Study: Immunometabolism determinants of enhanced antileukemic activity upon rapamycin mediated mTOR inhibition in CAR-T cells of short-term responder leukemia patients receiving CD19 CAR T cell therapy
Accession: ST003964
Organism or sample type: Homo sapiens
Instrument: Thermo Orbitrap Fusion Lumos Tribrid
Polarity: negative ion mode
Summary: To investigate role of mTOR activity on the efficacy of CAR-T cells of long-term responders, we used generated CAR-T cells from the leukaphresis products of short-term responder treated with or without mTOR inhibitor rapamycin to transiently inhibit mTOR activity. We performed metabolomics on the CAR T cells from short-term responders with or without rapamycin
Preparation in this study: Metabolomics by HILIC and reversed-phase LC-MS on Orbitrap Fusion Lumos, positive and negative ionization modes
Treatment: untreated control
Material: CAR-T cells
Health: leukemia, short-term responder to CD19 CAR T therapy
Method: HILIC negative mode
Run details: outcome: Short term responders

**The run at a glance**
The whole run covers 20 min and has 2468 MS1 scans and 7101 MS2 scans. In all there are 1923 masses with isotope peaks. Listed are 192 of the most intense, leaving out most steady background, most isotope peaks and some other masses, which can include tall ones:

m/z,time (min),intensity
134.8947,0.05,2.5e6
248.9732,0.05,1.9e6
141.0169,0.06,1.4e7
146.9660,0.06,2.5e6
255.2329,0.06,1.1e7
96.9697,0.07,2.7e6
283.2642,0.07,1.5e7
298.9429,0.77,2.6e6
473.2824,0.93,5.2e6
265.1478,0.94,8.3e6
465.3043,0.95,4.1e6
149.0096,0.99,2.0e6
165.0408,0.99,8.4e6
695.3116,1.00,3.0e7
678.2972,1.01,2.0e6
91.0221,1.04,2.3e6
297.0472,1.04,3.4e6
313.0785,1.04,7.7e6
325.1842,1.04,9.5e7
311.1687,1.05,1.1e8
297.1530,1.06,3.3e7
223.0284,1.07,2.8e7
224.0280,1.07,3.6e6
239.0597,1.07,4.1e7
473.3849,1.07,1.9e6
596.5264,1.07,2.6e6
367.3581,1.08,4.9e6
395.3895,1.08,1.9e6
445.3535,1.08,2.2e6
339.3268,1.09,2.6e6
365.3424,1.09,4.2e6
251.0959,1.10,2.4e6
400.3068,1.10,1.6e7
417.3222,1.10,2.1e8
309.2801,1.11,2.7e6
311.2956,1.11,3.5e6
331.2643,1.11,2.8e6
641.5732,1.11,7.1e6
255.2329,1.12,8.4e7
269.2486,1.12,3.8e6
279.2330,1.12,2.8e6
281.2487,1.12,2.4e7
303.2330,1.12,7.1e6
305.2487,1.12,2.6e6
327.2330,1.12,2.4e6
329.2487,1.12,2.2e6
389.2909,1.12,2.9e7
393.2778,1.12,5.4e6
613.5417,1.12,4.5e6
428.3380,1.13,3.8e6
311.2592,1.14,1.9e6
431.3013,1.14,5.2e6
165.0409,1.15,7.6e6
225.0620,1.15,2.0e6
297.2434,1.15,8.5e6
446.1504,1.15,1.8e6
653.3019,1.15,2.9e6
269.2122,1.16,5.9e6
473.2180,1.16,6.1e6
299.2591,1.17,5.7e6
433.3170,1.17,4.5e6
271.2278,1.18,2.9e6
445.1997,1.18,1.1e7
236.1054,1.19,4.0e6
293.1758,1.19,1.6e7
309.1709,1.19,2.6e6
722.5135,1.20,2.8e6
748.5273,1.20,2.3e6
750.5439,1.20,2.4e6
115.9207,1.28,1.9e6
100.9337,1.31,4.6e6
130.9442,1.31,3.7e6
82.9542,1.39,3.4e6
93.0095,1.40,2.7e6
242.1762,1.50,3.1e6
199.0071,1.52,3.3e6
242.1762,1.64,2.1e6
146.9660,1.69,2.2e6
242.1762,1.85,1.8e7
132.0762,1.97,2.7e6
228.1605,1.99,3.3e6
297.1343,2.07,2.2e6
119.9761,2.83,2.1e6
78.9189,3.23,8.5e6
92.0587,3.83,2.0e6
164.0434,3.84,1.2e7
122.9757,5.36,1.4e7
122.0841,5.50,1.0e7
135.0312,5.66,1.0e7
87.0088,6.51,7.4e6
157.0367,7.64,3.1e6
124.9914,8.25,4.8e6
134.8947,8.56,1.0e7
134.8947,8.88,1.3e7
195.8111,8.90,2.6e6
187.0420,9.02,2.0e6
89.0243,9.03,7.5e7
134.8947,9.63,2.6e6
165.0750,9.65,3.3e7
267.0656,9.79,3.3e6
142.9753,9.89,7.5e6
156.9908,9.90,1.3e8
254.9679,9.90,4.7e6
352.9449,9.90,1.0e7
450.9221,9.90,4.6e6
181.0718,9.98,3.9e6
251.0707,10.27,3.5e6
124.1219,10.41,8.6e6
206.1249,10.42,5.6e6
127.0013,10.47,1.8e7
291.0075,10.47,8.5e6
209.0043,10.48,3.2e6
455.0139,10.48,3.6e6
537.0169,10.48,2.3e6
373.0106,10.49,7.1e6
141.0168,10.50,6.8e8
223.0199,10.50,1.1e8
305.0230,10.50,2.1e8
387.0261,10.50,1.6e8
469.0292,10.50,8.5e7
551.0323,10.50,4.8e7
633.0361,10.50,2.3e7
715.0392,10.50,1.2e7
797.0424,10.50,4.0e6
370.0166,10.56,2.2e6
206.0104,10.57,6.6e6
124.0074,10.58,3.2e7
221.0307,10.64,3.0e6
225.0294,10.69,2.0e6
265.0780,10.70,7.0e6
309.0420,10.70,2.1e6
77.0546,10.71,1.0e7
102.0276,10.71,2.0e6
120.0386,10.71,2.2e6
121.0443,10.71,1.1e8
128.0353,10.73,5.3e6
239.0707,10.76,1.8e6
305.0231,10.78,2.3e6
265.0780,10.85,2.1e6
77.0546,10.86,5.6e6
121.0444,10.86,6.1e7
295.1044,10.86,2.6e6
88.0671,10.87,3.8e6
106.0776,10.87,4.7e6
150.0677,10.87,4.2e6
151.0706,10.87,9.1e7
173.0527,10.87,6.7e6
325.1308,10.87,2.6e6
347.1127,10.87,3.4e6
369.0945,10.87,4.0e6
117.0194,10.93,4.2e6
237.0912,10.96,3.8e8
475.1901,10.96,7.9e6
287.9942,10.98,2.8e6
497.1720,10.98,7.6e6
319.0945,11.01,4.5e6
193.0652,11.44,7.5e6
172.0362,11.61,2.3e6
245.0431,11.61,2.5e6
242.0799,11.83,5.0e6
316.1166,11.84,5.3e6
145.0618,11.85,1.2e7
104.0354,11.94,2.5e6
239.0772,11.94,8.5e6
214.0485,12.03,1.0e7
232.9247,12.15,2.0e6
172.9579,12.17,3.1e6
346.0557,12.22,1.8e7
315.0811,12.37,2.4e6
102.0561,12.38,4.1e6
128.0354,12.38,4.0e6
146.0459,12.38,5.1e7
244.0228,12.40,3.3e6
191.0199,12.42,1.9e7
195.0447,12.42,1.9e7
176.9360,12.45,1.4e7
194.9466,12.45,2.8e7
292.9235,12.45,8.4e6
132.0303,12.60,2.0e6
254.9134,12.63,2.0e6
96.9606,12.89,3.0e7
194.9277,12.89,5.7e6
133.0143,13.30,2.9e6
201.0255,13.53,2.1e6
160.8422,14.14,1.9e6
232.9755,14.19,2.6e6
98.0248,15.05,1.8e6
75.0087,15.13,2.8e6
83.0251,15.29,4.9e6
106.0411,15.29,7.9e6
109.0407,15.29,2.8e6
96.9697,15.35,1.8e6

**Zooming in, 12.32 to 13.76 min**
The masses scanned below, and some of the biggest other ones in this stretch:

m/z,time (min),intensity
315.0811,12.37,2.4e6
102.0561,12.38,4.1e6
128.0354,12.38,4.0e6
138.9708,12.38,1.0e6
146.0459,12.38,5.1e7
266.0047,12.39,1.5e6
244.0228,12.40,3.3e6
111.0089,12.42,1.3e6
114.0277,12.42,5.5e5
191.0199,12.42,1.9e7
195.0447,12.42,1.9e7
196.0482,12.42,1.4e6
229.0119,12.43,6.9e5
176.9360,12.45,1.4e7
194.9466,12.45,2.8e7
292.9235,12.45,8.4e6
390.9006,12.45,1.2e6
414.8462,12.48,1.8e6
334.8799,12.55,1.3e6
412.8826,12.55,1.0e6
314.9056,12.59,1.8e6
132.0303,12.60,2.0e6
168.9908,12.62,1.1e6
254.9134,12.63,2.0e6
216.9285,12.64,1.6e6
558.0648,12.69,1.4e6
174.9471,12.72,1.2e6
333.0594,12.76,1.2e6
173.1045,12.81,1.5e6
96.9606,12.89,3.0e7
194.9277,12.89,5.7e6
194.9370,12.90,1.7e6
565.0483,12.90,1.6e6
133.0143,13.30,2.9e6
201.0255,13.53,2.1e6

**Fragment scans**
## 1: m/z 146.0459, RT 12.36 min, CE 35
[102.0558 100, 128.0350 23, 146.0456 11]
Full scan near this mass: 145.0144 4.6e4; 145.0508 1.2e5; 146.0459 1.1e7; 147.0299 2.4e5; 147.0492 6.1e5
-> Composition C5H8NO4-; not identified further. (p = 1.00). Class: Carboxylic acids and derivatives.
Fragment ions:
- 102.0558 C4H8NO2- loss of CO2
- 128.0350 C5H6NO3- loss of H2O
- 146.0456 precursor

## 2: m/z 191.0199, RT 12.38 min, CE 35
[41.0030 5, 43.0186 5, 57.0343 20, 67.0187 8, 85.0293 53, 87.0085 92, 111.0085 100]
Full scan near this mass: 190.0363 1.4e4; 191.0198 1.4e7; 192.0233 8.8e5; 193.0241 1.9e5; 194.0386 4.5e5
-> [M-H]-, C6H8O7, O=C(O)CC(O)(CC(=O)O)C(=O)O, Citric acid [level 2]. Belongs to Carboxylic acids and derivatives.
Fragment ions:
- 41.0030 C2HO-
- 43.0186 C2H3O-
- 57.0343 C3H5O-
- 67.0187 C4H3O-
- 85.0293 C4H5O2-
- 87.0085 C3H3O3-
- 111.0085 C5H3O3- loss of CH4O4

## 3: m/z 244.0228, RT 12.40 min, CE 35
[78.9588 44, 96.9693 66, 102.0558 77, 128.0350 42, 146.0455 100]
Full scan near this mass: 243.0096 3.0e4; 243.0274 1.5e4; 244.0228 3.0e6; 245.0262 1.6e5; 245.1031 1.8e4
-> Tentative composition C5H11NO8P-. (p = 0.72). Class: Carboxylic acids and derivatives.
Fragment ions:
- 78.9588 O3P-
- 96.9693 H2O4P-
- 102.0558 C4H8NO2-
- 128.0350 C5H6NO3-
- 146.0455 C5H8NO4- loss of H3PO4

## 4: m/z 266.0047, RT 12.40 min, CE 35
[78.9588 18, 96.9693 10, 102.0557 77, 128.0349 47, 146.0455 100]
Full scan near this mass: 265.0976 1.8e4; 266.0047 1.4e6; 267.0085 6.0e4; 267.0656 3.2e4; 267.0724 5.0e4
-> Tentative composition C5H10NNaO8P-. (p = 0.70). Class: Carboxylic acids and derivatives. This ion alone may not settle the call.
Fragment ions:
- 78.9588 O3P-
- 96.9693 H2O4P-
- 102.0557 C4H8NO2-
- 128.0349 C5H6NO3-
- 146.0455 C5H8NO4-

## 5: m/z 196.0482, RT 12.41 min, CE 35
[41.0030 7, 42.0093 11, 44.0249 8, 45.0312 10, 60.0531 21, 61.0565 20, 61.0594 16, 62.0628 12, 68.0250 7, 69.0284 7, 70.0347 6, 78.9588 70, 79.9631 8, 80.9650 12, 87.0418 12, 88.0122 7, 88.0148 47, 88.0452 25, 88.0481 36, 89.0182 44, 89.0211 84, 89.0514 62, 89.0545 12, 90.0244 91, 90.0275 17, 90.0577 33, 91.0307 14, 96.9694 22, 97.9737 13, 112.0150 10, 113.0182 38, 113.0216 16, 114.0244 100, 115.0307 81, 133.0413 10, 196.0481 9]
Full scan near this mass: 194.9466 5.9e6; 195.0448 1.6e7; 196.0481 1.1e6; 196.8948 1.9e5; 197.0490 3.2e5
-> By mass alone: 68.0250 C2H2N3-, 41.0030 C2HO-. No confident formula. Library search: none.

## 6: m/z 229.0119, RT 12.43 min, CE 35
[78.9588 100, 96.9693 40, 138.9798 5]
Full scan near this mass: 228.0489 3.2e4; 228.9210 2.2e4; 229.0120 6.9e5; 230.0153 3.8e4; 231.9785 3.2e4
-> Tentatively Ribose-5-phosphate, O=CC(O)C(O)C(O)COP(=O)(O)O (C5H11O8P, [M-H]-). (p = 0.59).
Fragment ions:
- 78.9588 O3P-
- 96.9693 H2O4P-
- 138.9798 C2H4O5P- loss of C3H6O3
Possible structures for C5H11O8P [M-H]- (probability):
- 59% Ribose-5-phosphate, O=CC(O)C(O)C(O)COP(=O)(O)O
- 8% Ribose 5-phosphate, O=P(O)(O)OCC1OC(O)C(O)C1O
- 33% something else

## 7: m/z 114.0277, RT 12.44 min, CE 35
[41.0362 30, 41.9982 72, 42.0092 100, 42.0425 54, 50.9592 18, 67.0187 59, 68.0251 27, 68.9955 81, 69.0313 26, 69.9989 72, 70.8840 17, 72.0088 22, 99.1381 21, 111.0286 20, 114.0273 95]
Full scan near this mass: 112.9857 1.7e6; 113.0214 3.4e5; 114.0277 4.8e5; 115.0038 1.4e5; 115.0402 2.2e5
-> No confident formula. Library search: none.

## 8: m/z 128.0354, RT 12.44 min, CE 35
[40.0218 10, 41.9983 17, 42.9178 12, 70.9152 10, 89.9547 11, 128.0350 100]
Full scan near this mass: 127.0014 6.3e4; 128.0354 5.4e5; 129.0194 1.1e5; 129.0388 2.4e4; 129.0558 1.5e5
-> Appears at about the same time as scan 1, whose fragments include this mass, so it may be a piece formed before the scan. From this scan alone: Composition C5H6NO3-; not identified further.

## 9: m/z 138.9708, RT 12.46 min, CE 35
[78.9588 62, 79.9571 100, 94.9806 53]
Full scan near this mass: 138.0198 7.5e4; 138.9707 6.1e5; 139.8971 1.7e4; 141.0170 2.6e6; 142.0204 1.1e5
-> [M-H]- of C2H4O5S, probably Sulfoacetic acid, O=C(O)CS(=O)(=O)O. (p = 0.82). Class: Organic sulfonic acids and derivatives.
Fragment ions:
- 94.9806 CH3O3S- loss of CO2
Possible structures for C2H4O5S [M-H]- (probability):
- 82% Sulfoacetic acid, O=C(O)CS(=O)(=O)O
- 18% something else

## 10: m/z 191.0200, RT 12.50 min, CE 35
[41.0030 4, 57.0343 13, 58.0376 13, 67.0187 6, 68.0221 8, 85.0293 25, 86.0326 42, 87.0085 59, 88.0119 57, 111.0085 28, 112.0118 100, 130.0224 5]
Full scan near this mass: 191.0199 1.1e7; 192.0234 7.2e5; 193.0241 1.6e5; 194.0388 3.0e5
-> Composition C6H7O7-; not identified further. Much of the strong signal is not assigned to this ion.

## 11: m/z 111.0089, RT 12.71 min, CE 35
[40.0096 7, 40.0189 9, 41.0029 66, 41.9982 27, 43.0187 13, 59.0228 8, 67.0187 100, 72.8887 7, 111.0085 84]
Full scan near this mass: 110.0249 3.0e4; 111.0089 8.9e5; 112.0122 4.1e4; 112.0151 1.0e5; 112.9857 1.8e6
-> This mass peaks at the same time as that of scan 2, which has this ion among its fragments, so it may be a piece formed before the scan. From this scan alone: Composition C5H3O3-; not identified further. May be an in-source fragment. (p = 1.00).
Fragment ions:
- 41.0029 C2HO- loss of C3H2O2
- 67.0187 C4H3O- loss of CO2
- 111.0085 precursor

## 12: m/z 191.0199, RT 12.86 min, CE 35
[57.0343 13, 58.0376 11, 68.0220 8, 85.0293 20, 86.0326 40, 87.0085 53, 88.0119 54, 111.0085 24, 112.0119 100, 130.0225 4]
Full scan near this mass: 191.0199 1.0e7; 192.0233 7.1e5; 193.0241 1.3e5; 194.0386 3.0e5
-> Composition C6H7O7-; not identified further. Much of the strong signal is not assigned to this ion.

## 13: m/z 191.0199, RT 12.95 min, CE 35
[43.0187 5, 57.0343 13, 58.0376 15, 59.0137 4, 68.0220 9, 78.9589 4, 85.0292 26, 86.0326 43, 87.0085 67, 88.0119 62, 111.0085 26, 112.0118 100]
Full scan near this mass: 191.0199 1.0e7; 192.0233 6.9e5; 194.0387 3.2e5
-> Composition C6H7O7-; not identified further. Much of the strong signal is not assigned to this ion.

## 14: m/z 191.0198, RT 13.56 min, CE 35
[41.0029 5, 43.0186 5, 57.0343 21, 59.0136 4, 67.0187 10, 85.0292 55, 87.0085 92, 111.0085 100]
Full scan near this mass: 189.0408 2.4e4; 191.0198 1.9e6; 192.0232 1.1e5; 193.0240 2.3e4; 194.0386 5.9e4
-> C6H8O7, seen as [M-H]-. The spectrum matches Citric acid, O=C(O)CC(O)(CC(=O)O)C(=O)O (MSI level 2). Belongs to Carboxylic acids and derivatives.
Fragment ions:
- 41.0029 C2HO-
- 43.0186 C2H3O-
- 57.0343 C3H5O-
- 59.0136 C2H3O2- acetate or sugar cross-ring ion
- 67.0187 C4H3O-
- 85.0292 C4H5O2-
- 87.0085 C3H3O3-
- 111.0085 C5H3O3- loss of CH4O4

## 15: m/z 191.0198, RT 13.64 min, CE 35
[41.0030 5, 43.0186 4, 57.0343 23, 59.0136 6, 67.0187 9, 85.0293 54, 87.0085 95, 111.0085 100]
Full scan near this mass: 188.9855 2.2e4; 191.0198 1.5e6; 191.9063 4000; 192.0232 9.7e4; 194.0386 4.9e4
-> Citric acid, C6H8O7, [M-H]-, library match (level 2). SMILES O=C(O)CC(O)(CC(=O)O)C(=O)O. (Organic acids and derivatives / Carboxylic acids and derivatives).
Fragment ions:
- 41.0030 C2HO-
- 43.0186 C2H3O-
- 57.0343 C3H5O-
- 59.0136 C2H3O2- acetate or sugar cross-ring ion
- 67.0187 C4H3O-
- 85.0293 C4H5O2-
- 87.0085 C3H3O3-
- 111.0085 C5H3O3- loss of CH4O4

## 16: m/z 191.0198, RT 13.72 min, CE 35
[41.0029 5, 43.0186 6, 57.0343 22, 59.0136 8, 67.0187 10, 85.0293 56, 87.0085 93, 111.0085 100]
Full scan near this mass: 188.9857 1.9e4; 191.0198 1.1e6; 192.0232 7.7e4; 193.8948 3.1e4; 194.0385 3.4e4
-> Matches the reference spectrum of Citric acid. Formula C6H8O7, ion [M-H]-, structure O=C(O)CC(O)(CC(=O)O)C(=O)O. Class: Organic acids and derivatives > Carboxylic acids and derivatives.
Fragment ions:
- 41.0029 C2HO-
- 43.0186 C2H3O-
- 57.0343 C3H5O-
- 59.0136 C2H3O2- acetate or sugar cross-ring ion
- 67.0187 C4H3O-
- 85.0293 C4H5O2-
- 87.0085 C3H3O3-
- 111.0085 C5H3O3- loss of CH4O4

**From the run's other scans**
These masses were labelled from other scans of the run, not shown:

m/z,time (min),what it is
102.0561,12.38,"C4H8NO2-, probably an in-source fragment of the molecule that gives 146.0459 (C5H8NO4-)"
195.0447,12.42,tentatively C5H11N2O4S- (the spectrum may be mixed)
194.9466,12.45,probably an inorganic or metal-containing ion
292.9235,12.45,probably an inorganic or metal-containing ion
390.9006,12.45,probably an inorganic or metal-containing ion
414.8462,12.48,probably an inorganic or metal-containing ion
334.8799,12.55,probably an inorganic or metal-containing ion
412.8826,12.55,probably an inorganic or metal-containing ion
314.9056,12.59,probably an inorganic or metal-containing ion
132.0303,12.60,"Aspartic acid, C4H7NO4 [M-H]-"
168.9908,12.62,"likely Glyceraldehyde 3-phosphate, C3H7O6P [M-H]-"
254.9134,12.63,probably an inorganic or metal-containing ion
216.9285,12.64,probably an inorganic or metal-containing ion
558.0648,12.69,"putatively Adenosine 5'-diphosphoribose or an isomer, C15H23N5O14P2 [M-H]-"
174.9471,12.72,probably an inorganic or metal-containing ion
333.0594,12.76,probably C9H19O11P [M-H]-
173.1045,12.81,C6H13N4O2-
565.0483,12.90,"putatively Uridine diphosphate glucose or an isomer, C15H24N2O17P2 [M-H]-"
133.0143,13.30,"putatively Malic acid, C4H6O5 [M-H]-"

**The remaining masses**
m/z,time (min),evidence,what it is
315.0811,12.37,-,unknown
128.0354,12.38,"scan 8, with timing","C5H6NO3-, probably an in-source fragment of the molecule that gives 146.0459 (C5H8NO4-)"
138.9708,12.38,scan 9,"likely Sulfoacetic acid, C2H4O5S [M-H]-"
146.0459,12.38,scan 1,C5H8NO4-
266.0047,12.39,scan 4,tentatively C5H10NNaO8P-
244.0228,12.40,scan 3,tentatively C5H11NO8P-
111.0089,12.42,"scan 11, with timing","C5H3O3-, probably an in-source fragment of the molecule that gives 191.0199 (putatively Citric acid)"
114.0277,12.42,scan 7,unknown
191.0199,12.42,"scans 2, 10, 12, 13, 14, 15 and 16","putatively Citric acid, C6H8O7 [M-H]-"
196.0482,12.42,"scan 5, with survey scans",probably an isotope peak of 195.0447
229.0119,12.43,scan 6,"tentatively Ribose-5-phosphate, C5H11O8P [M-H]-"
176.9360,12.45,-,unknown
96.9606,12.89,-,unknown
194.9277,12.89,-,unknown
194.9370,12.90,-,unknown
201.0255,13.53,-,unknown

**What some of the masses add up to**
- At 12.42 min, 2 masses probably come from one molecule, putatively Citric acid (C6H8O7): 191.0199 [M-H]- and 111.0089 fragment.